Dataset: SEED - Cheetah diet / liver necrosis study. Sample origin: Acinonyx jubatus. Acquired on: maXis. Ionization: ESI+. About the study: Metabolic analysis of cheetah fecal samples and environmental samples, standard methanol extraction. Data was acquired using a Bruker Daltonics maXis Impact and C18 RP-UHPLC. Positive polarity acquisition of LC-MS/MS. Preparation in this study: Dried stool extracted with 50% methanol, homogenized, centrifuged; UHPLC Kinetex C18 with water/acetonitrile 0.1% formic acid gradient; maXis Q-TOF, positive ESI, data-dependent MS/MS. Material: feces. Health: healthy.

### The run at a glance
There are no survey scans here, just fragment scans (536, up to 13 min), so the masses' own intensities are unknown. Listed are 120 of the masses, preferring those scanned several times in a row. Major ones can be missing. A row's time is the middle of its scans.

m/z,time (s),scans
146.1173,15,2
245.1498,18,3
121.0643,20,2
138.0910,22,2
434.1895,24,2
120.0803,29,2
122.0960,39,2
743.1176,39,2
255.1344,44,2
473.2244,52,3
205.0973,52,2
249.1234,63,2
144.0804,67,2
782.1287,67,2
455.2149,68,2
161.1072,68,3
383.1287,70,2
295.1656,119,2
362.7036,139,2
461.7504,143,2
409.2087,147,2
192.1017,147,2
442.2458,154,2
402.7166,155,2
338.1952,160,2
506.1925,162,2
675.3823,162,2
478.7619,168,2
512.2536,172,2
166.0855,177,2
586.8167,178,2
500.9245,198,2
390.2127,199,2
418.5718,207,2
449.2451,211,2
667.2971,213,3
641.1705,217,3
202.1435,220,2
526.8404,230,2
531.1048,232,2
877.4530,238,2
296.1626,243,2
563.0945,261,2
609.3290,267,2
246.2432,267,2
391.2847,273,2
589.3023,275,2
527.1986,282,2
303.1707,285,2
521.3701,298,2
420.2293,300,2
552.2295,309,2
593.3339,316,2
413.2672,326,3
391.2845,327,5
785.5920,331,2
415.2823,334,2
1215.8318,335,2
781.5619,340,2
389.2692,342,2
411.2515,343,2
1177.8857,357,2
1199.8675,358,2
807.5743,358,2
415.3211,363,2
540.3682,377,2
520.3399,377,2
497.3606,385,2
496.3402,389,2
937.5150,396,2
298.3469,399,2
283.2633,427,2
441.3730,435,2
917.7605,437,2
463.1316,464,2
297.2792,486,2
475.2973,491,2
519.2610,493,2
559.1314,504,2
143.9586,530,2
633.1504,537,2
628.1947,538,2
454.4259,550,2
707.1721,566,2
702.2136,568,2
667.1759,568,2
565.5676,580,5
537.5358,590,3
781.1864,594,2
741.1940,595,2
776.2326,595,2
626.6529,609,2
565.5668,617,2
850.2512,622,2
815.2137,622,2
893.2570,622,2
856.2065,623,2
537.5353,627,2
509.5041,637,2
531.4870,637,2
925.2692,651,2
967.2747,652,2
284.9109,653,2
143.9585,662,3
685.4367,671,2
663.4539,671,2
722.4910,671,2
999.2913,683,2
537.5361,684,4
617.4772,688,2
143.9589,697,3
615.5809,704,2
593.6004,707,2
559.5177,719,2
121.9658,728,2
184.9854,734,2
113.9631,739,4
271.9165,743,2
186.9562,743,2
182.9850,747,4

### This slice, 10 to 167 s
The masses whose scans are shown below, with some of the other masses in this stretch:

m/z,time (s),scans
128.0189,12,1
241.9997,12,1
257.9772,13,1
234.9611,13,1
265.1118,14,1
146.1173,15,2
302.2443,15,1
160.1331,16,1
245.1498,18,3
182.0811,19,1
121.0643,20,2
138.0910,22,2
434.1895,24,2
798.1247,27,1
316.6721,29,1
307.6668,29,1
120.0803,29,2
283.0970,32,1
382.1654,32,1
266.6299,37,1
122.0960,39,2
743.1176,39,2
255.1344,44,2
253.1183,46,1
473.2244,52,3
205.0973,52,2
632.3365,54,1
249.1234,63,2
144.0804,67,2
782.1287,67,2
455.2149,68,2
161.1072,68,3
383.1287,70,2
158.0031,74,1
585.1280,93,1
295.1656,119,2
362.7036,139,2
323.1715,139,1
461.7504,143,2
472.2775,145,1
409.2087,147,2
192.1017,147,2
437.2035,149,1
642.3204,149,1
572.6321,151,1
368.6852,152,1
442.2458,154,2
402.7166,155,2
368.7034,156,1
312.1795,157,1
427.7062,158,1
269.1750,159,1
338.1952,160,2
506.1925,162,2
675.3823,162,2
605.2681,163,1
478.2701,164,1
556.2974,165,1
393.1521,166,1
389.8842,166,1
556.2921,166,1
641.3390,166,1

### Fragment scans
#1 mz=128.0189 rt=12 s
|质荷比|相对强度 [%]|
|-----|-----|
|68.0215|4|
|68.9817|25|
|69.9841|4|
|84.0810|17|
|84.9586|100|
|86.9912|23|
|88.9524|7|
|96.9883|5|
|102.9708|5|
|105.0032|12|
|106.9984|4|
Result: Reads as inorganic or metal-containing ion. Estimated probability 0.80.

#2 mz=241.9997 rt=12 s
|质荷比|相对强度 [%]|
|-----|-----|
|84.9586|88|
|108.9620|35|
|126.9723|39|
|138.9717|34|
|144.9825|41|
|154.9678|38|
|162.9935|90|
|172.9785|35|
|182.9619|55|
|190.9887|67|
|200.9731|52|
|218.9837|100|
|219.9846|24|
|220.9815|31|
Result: Reads as inorganic or metal-containing ion. Estimated probability 0.80.

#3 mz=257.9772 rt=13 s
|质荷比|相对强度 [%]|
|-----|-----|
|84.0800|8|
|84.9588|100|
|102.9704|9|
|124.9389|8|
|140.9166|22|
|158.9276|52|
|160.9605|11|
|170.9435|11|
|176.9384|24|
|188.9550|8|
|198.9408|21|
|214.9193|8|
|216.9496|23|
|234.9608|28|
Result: Reads as inorganic or metal-containing ion. Estimated probability 0.80.

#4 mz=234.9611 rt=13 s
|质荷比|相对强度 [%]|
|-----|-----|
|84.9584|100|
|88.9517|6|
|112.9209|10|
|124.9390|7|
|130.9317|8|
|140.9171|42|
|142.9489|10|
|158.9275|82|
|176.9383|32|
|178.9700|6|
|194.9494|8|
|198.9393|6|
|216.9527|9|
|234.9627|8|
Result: Reads as inorganic or metal-containing ion. Estimated probability 0.80.

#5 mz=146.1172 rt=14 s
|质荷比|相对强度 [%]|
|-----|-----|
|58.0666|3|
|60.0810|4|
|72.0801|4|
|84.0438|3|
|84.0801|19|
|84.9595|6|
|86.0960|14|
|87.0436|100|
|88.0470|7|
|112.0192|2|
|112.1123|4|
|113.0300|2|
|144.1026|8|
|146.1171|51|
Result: [M]+ of C7H16NO2; best candidate, uncertain: Acetylcholine, CC(=O)OCC[N+](C)(C)C. Estimated probability 0.57.
Structure candidates for C7H16NO2 [M]+, most likely first: 57% Acetylcholine, CC(=O)OCC[N+](C)(C)C; 9% Deoxycarnitine, C[N+](C)(C)CCCC(=O)O; 34% other
Peak assignments: 146.1171 C7H16NO2+ precursor; 87.0436 C4H7O2+ loss of C3H9N; 86.0960 C5H12N+ loss of C2H4O2; 84.0801 C5H10N+ loss of C2H6O2; 72.0801 C4H10N+ loss of C3H6O2; 60.0810 C3H10N+ loss of C4H6O2

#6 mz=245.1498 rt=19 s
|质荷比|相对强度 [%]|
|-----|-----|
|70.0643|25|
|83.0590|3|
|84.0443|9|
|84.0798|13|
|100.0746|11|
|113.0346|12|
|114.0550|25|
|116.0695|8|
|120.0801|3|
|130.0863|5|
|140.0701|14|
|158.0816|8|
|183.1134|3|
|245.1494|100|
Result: C11H21N2O4+; most likely C11H21N2O4 as [M]+. No structure assigned. Estimated probability 0.88.
Structure candidates for C11H21N2O4 [M]+, most likely first: 18% C[N+](C)(C)C(CO)C(=O)N1CCCC1C(=O)O (in silico); 82% other
Peak assignments: 245.1494 C11H21N2O4+ precursor; 158.0816 C7H12NO3+ loss of C4H9NO; 140.0701 C7H10NO2+; 130.0863 C6H12NO2+; 120.0801 C8H10N+; 116.0695 C5H10NO2+; 114.0550 C5H8NO2+; 113.0346 C4H5N2O2+; 100.0746 C5H10NO+; 84.0798 C5H10N+; 84.0443 C4H6NO+; 70.0643 C4H8N+

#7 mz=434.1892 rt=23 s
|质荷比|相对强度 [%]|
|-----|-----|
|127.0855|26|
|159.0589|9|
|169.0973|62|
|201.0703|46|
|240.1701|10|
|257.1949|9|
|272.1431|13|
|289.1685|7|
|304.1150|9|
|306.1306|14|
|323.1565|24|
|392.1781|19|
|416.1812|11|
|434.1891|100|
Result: C17H32N5O4S2+; most likely C17H31N5O4S2 as [M+H]+. No structure assigned. Estimated probability 0.85.
Peak assignments: 434.1891 C17H32N5O4S2+ precursor; 392.1781 C15H30N5O3S2+ loss of C2H2O; 323.1565 C12H27N4O2S2+; 306.1306 C12H24N3O2S2+; 304.1150 C12H22N3O2S2+; 289.1685 C12H25N4O2S+; 240.1701 C12H22N3O2+; 169.0973 C8H13N2O2+; 159.0589 C6H11N2OS+; 127.0855 C6H11N2O+

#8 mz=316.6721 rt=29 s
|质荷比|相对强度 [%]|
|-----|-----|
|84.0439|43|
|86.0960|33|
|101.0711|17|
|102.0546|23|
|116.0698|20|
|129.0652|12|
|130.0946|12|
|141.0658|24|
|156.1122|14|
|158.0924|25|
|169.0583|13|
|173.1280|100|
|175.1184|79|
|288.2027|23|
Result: Fragments with one fitting formula: 116.0698 C5H10NO2+, 102.0546 C4H8NO2+, 101.0711 C4H9N2O+, 86.0960 C5H12N+, 84.0439 C4H6NO+. No formula scored well. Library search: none.

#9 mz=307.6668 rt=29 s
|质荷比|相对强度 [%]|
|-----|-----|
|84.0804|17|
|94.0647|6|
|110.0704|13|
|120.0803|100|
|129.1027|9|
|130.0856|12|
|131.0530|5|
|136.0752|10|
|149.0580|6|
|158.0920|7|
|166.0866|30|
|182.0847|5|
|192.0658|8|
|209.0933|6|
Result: Fragments with one fitting formula: 94.0647 C6H8N+, 84.0804 C5H10N+. No formula scored well. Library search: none.

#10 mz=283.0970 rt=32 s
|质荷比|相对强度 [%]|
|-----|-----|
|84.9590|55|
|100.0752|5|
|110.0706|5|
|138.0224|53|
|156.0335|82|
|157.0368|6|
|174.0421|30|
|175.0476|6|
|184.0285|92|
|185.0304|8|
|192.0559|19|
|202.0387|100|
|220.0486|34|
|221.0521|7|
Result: Likely calcium adduct ion: CaC11H19N2O4+. Estimated probability 0.78.

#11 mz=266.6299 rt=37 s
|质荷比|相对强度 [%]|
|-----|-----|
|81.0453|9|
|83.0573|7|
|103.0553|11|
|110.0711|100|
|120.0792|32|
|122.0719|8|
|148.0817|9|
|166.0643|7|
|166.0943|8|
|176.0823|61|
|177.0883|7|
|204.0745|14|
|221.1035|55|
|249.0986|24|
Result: No formula scored well. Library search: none.

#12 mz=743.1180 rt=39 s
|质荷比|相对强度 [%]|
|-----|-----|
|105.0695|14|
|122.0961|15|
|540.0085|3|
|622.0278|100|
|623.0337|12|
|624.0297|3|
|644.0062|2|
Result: Fragments with one fitting formula: 122.0961 C8H12N+, 105.0695 C8H9+. No formula scored well. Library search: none.

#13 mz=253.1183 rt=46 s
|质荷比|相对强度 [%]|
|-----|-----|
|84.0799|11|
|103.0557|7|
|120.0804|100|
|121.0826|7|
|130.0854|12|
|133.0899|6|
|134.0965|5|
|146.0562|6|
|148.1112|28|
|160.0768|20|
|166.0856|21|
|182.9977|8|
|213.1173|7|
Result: [M+H]+ of C12H16N2O4; a weak lead is Ser-phe, NC(CO)C(=O)NC(Cc1ccccc1)C(=O)O or something close to it. Estimated probability 0.65. Likely class: Carboxylic acids and derivatives.
Structure candidates for C12H16N2O4 [M+H]+, most likely first: 38% Ser-phe, NC(CO)C(=O)NC(Cc1ccccc1)C(=O)O; 3% H-Phe-Ser-OH, NC(Cc1ccccc1)C(=O)NC(CO)C(=O)O; 59% other
Peak assignments: 166.0856 C9H12NO2+ loss of C3H5NO2; 148.1112 C10H14N+; 134.0965 C9H12N+; 130.0854 C6H12NO2+; 120.0804 C8H10N+; 84.0799 C5H10N+

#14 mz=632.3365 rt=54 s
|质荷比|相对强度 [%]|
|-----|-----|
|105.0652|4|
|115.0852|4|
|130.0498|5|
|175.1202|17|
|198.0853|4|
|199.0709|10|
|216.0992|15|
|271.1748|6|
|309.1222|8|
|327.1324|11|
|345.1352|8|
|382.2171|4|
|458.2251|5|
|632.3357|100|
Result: Fragments with one fitting formula: 130.0498 C5H8NO3+, 105.0652 C3H9N2O2+. No formula scored well. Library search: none.

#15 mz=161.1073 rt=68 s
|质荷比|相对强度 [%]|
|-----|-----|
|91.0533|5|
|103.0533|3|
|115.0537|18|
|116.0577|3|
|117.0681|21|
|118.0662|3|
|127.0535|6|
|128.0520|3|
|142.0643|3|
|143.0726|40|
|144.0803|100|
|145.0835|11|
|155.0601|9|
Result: Likely Tryptamine, NCCc1c[nH]c2ccccc12 (C10H12N2, [M+H]+). Estimated probability 0.83.
Structure candidates for C10H12N2 [M+H]+, most likely first: 83% Tryptamine, NCCc1c[nH]c2ccccc12; 17% other
Peak assignments: 144.0803 C10H10N+ loss of NH3; 143.0726 C10H9N+•; 115.0537 C9H7+ loss of CH6N2; 91.0533 C7H7+ loss of C3H6N2

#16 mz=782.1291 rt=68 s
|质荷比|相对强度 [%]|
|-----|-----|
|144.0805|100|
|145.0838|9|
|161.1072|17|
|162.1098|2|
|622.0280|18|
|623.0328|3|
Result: Fragments with one fitting formula: 161.1072 C10H13N2+, 144.0805 C10H10N+. No formula scored well. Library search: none.

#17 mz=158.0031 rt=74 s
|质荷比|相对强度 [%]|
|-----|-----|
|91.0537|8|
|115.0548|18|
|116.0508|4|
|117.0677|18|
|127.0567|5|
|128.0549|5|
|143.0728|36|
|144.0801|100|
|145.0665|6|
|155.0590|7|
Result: No formula scored well. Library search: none.

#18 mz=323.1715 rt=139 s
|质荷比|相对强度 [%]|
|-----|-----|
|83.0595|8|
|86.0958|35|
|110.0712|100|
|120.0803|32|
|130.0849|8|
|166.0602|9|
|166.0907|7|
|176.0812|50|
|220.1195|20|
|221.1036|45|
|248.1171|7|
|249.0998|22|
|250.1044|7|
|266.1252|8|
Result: Ion formula probably C15H23N4O4+. A better scan would help confirm this. Estimated probability 0.73.
Peak assignments: 249.0998 C13H15NO4+•; 221.1036 C10H13N4O2+; 220.1195 C12H16N2O2+•; 176.0812 C9H10N3O+; 166.0602 C7H8N3O2+; 120.0803 C8H10N+; 110.0712 C5H8N3+; 86.0958 C5H12N+; 83.0595 C4H7N2+

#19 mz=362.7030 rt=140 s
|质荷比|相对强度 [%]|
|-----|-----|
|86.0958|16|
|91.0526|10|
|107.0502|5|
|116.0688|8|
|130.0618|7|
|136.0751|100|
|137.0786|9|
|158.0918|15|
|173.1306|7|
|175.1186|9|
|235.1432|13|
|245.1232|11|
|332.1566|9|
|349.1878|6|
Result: Fragments with one fitting formula: 158.0918 C6H12N3O2+, 136.0751 C8H10NO+, 86.0958 C5H12N+. No formula scored well. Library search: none.

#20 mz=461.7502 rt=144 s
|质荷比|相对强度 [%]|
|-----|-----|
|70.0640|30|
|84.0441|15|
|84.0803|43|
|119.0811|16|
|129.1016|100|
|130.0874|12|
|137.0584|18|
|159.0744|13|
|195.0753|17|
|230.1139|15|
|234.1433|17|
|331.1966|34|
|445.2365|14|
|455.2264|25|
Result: Fragments with one fitting formula: 129.1016 C6H13N2O+, 119.0811 C4H11N2O2+, 84.0803 C5H10N+, 84.0441 C4H6NO+. No formula scored well. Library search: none.

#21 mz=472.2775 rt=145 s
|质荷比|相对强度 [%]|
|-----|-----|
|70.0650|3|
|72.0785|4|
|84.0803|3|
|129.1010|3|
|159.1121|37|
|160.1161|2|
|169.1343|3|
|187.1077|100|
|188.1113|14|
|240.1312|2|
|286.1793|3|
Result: Ion formula probably C21H38N5O7+. Estimated probability 0.53.
Peak assignments: 187.1077 C8H15N2O3+; 159.1121 C7H15N2O2+

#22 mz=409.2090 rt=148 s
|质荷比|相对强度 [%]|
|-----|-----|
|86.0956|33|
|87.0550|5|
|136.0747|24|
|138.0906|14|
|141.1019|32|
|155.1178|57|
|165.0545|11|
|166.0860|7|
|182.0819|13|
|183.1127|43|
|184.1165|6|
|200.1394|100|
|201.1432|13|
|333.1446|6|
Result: [M+H]+ of C19H28N4O6; a weak lead is Asn-Leu-Tyr, CC(C)CC(NC(=O)C(N)CC(N)=O)C(=O)NC(Cc1ccc(O)cc1)C(=O)O or something close to it. Estimated probability 0.52.
Structure candidates for C19H28N4O6 [M+H]+, most likely first: 42% Asn-Leu-Tyr, CC(C)CC(NC(=O)C(N)CC(N)=O)C(=O)NC(Cc1ccc(O)cc1)C(=O)O; 10% Asn-Ile-Tyr, CCC(C)C(NC(=O)C(N)CC(N)=O)C(=O)NC(Cc1ccc(O)cc1)C(=O)O; 48% other
Peak assignments: 333.1446 C17H21N2O5+ loss of C2H8N2O; 200.1394 C9H18N3O2+; 183.1127 C9H15N2O2+; 166.0860 C9H12NO2+; 165.0545 C9H9O3+; 155.1178 C8H15N2O+; 141.1019 C7H13N2O+; 138.0906 C8H12NO+; 136.0747 C8H10NO+; 87.0550 C3H7N2O+; 86.0956 C5H12N+

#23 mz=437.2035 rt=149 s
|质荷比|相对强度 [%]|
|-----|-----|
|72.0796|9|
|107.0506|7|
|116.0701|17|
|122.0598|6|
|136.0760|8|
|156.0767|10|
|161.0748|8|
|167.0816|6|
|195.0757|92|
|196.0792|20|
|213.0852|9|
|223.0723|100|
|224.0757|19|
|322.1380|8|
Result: Ion formula probably C20H29N4O7+.

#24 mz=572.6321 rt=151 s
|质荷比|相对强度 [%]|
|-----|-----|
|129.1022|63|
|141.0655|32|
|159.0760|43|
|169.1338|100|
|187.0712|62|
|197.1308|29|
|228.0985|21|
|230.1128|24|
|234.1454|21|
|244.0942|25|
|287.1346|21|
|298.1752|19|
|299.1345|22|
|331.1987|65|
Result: Fragments with one fitting formula: 159.0760 C6H11N2O3+, 141.0655 C6H9N2O2+, 129.1022 C6H13N2O+. No formula scored well. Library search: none.

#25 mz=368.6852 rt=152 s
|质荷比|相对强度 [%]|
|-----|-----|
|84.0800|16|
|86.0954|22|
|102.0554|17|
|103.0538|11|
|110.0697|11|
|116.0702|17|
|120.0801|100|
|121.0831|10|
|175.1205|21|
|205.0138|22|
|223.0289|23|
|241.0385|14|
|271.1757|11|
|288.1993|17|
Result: Fragments with one fitting formula: 120.0801 C8H10N+, 116.0702 C5H10NO2+, 103.0538 C8H7+, 84.0800 C5H10N+. No formula scored well. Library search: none.

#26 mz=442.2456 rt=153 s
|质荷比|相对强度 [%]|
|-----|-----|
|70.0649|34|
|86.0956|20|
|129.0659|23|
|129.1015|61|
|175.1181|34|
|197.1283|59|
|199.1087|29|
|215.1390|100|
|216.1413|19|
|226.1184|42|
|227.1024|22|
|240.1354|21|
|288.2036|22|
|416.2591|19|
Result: Fragments with one fitting formula: 129.0659 C5H9N2O2+, 86.0956 C5H12N+, 70.0649 C4H8N+. No formula scored well. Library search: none.

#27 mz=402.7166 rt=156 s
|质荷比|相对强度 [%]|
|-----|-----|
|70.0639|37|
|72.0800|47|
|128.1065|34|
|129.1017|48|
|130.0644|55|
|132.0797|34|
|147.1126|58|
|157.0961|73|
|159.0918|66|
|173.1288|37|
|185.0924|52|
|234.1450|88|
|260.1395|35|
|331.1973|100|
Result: Fragments with one fitting formula: 159.0918 C10H11N2+, 147.1126 C6H15N2O2+, 130.0644 C9H8N+, 129.1017 C6H13N2O+, 128.1065 C7H14NO+, 72.0800 C4H10N+. No formula scored well. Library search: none.

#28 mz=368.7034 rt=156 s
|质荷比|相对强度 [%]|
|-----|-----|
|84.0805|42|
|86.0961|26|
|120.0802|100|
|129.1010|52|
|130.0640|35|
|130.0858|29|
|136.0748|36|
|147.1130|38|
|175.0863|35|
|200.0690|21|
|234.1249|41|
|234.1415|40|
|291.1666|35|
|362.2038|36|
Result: Fragments with one fitting formula: 147.1130 C6H15N2O2+, 130.0858 C6H12NO2+, 120.0802 C8H10N+, 86.0961 C5H12N+, 84.0805 C5H10N+. No formula scored well. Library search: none.

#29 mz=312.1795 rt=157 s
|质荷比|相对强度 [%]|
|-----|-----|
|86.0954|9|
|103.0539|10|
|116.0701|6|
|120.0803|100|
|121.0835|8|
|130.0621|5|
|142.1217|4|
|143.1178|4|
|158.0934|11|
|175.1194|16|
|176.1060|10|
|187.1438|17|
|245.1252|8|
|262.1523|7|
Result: Fragments with one fitting formula: 120.0803 C8H10N+, 116.0701 C5H10NO2+, 103.0539 C8H7+. Ranked ion formulas (unconfirmed): C16H26NO5+ 0.14. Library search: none.

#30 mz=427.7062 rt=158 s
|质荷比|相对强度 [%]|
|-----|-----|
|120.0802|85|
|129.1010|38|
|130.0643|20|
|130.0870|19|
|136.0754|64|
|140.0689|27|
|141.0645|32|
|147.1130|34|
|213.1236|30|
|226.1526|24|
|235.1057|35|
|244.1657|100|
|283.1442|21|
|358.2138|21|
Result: Fragments with one fitting formula: 147.1130 C6H15N2O2+, 136.0754 C8H10NO+, 130.0643 C9H8N+, 120.0802 C8H10N+. No formula scored well. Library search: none.

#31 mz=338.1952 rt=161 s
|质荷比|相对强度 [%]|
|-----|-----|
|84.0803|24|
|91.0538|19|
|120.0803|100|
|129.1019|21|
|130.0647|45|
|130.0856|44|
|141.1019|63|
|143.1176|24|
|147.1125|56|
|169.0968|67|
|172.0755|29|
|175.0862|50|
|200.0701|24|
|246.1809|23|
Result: Fragments with one fitting formula: 147.1125 C6H15N2O2+, 143.1176 C7H15N2O+, 141.1019 C7H13N2O+, 130.0856 C6H12NO2+, 130.0647 C9H8N+, 129.1019 C6H13N2O+, 120.0803 C8H10N+, 91.0538 C7H7+, 84.0803 C5H10N+. No formula scored well. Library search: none.

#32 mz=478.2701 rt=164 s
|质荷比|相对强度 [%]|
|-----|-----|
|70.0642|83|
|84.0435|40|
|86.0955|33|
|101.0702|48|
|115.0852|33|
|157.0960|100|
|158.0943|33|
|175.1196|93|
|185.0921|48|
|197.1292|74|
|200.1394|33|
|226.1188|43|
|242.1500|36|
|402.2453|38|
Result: Fragments with one fitting formula: 101.0702 C4H9N2O+. No formula scored well. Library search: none.

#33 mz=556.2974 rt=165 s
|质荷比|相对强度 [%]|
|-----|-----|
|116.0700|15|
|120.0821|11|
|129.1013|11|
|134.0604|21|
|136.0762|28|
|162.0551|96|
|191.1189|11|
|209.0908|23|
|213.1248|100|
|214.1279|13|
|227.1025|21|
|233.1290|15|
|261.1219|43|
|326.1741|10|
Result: C25H42N5O9+; most likely C25H41N5O9 as [M+H]+. No structure assigned. A better scan would help confirm this. Estimated probability 0.91.
Structure candidates for C25H41N5O9 [M+H]+, most likely first: 19% CC(=O)NC(C(=O)NC(C(=O)NC(C(=O)N1CCCC1C(=O)N1CCCC1C(=O)O)C(C)C)C(C)O)C(C)O (in silico); 81% other
Peak assignments: 261.1219 C14H17N2O3+; 227.1025 C10H15N2O4+; 213.1248 C13H15N3+•; 209.0908 C10H13N2O3+; 162.0551 C9H8NO2+; 136.0762 C8H10NO+; 134.0604 C8H8NO+; 129.1013 C6H13N2O+; 116.0700 C5H10NO2+

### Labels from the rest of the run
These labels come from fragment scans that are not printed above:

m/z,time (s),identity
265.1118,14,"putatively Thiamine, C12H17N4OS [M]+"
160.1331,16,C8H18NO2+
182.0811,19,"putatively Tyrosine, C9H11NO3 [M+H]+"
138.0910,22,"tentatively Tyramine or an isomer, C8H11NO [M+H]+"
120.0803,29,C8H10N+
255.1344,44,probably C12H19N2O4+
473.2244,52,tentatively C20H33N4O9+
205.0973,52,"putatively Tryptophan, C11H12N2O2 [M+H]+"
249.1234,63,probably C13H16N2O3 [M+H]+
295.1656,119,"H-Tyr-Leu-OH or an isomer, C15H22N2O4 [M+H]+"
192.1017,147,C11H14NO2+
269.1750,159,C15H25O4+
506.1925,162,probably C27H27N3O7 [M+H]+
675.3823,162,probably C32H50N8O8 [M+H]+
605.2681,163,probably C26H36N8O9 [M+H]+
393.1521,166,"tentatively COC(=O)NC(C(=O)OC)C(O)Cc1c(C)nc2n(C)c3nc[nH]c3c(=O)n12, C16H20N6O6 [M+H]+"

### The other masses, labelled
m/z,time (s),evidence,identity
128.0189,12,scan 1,probably an inorganic or metal-containing ion
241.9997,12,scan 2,probably an inorganic or metal-containing ion
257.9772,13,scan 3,probably an inorganic or metal-containing ion
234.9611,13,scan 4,probably an inorganic or metal-containing ion
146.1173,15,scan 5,"tentatively Acetylcholine, C7H16NO2 [M]+"
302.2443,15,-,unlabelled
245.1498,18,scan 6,probably C11H21N2O4 [M]+
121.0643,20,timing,probably [M+H-NH3]+ of the molecule that gives 138.0910 (tentatively Tyramine or an isomer)
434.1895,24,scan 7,probably C17H31N5O4S2 [M+H]+
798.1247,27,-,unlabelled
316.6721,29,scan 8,unlabelled
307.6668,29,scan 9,unlabelled
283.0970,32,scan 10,probably a calcium adduct ion
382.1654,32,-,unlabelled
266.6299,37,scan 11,unlabelled
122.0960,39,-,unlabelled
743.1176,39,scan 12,unlabelled
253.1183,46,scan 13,"tentatively Ser-phe or an isomer, C12H16N2O4 [M+H]+"
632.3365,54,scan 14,unlabelled
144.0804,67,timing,probably [M+H-NH3]+ of the molecule that gives 161.1072 (likely Tryptamine)
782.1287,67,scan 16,unlabelled
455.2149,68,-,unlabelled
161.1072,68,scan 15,"likely Tryptamine, C10H12N2 [M+H]+"
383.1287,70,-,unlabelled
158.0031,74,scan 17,unlabelled
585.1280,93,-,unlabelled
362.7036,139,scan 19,unlabelled
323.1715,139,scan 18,tentatively C15H23N4O4+
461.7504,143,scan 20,unlabelled
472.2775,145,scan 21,tentatively C21H38N5O7+
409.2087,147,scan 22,"tentatively Asn-Leu-Tyr or an isomer, C19H28N4O6 [M+H]+"
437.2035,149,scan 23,tentatively C20H29N4O7+
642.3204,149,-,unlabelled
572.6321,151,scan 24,unlabelled
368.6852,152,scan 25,unlabelled
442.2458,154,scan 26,unlabelled
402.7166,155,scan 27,unlabelled
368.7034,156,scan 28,unlabelled
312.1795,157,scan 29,unlabelled
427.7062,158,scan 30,unlabelled
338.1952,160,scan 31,unlabelled
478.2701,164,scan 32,unlabelled
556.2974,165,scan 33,probably C25H41N5O9 [M+H]+
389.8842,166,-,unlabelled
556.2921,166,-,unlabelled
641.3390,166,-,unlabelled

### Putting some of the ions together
- At 22 s, 2 masses probably come from one molecule, tentatively Tyramine or an isomer (C8H11NO): 138.0910 [M+H]+ and 121.0643 [M+H-NH3]+.
- At 68 s, 2 masses probably come from one molecule, likely Tryptamine (C10H12N2): 161.1072 [M+H]+ and 144.0804 [M+H-NH3]+.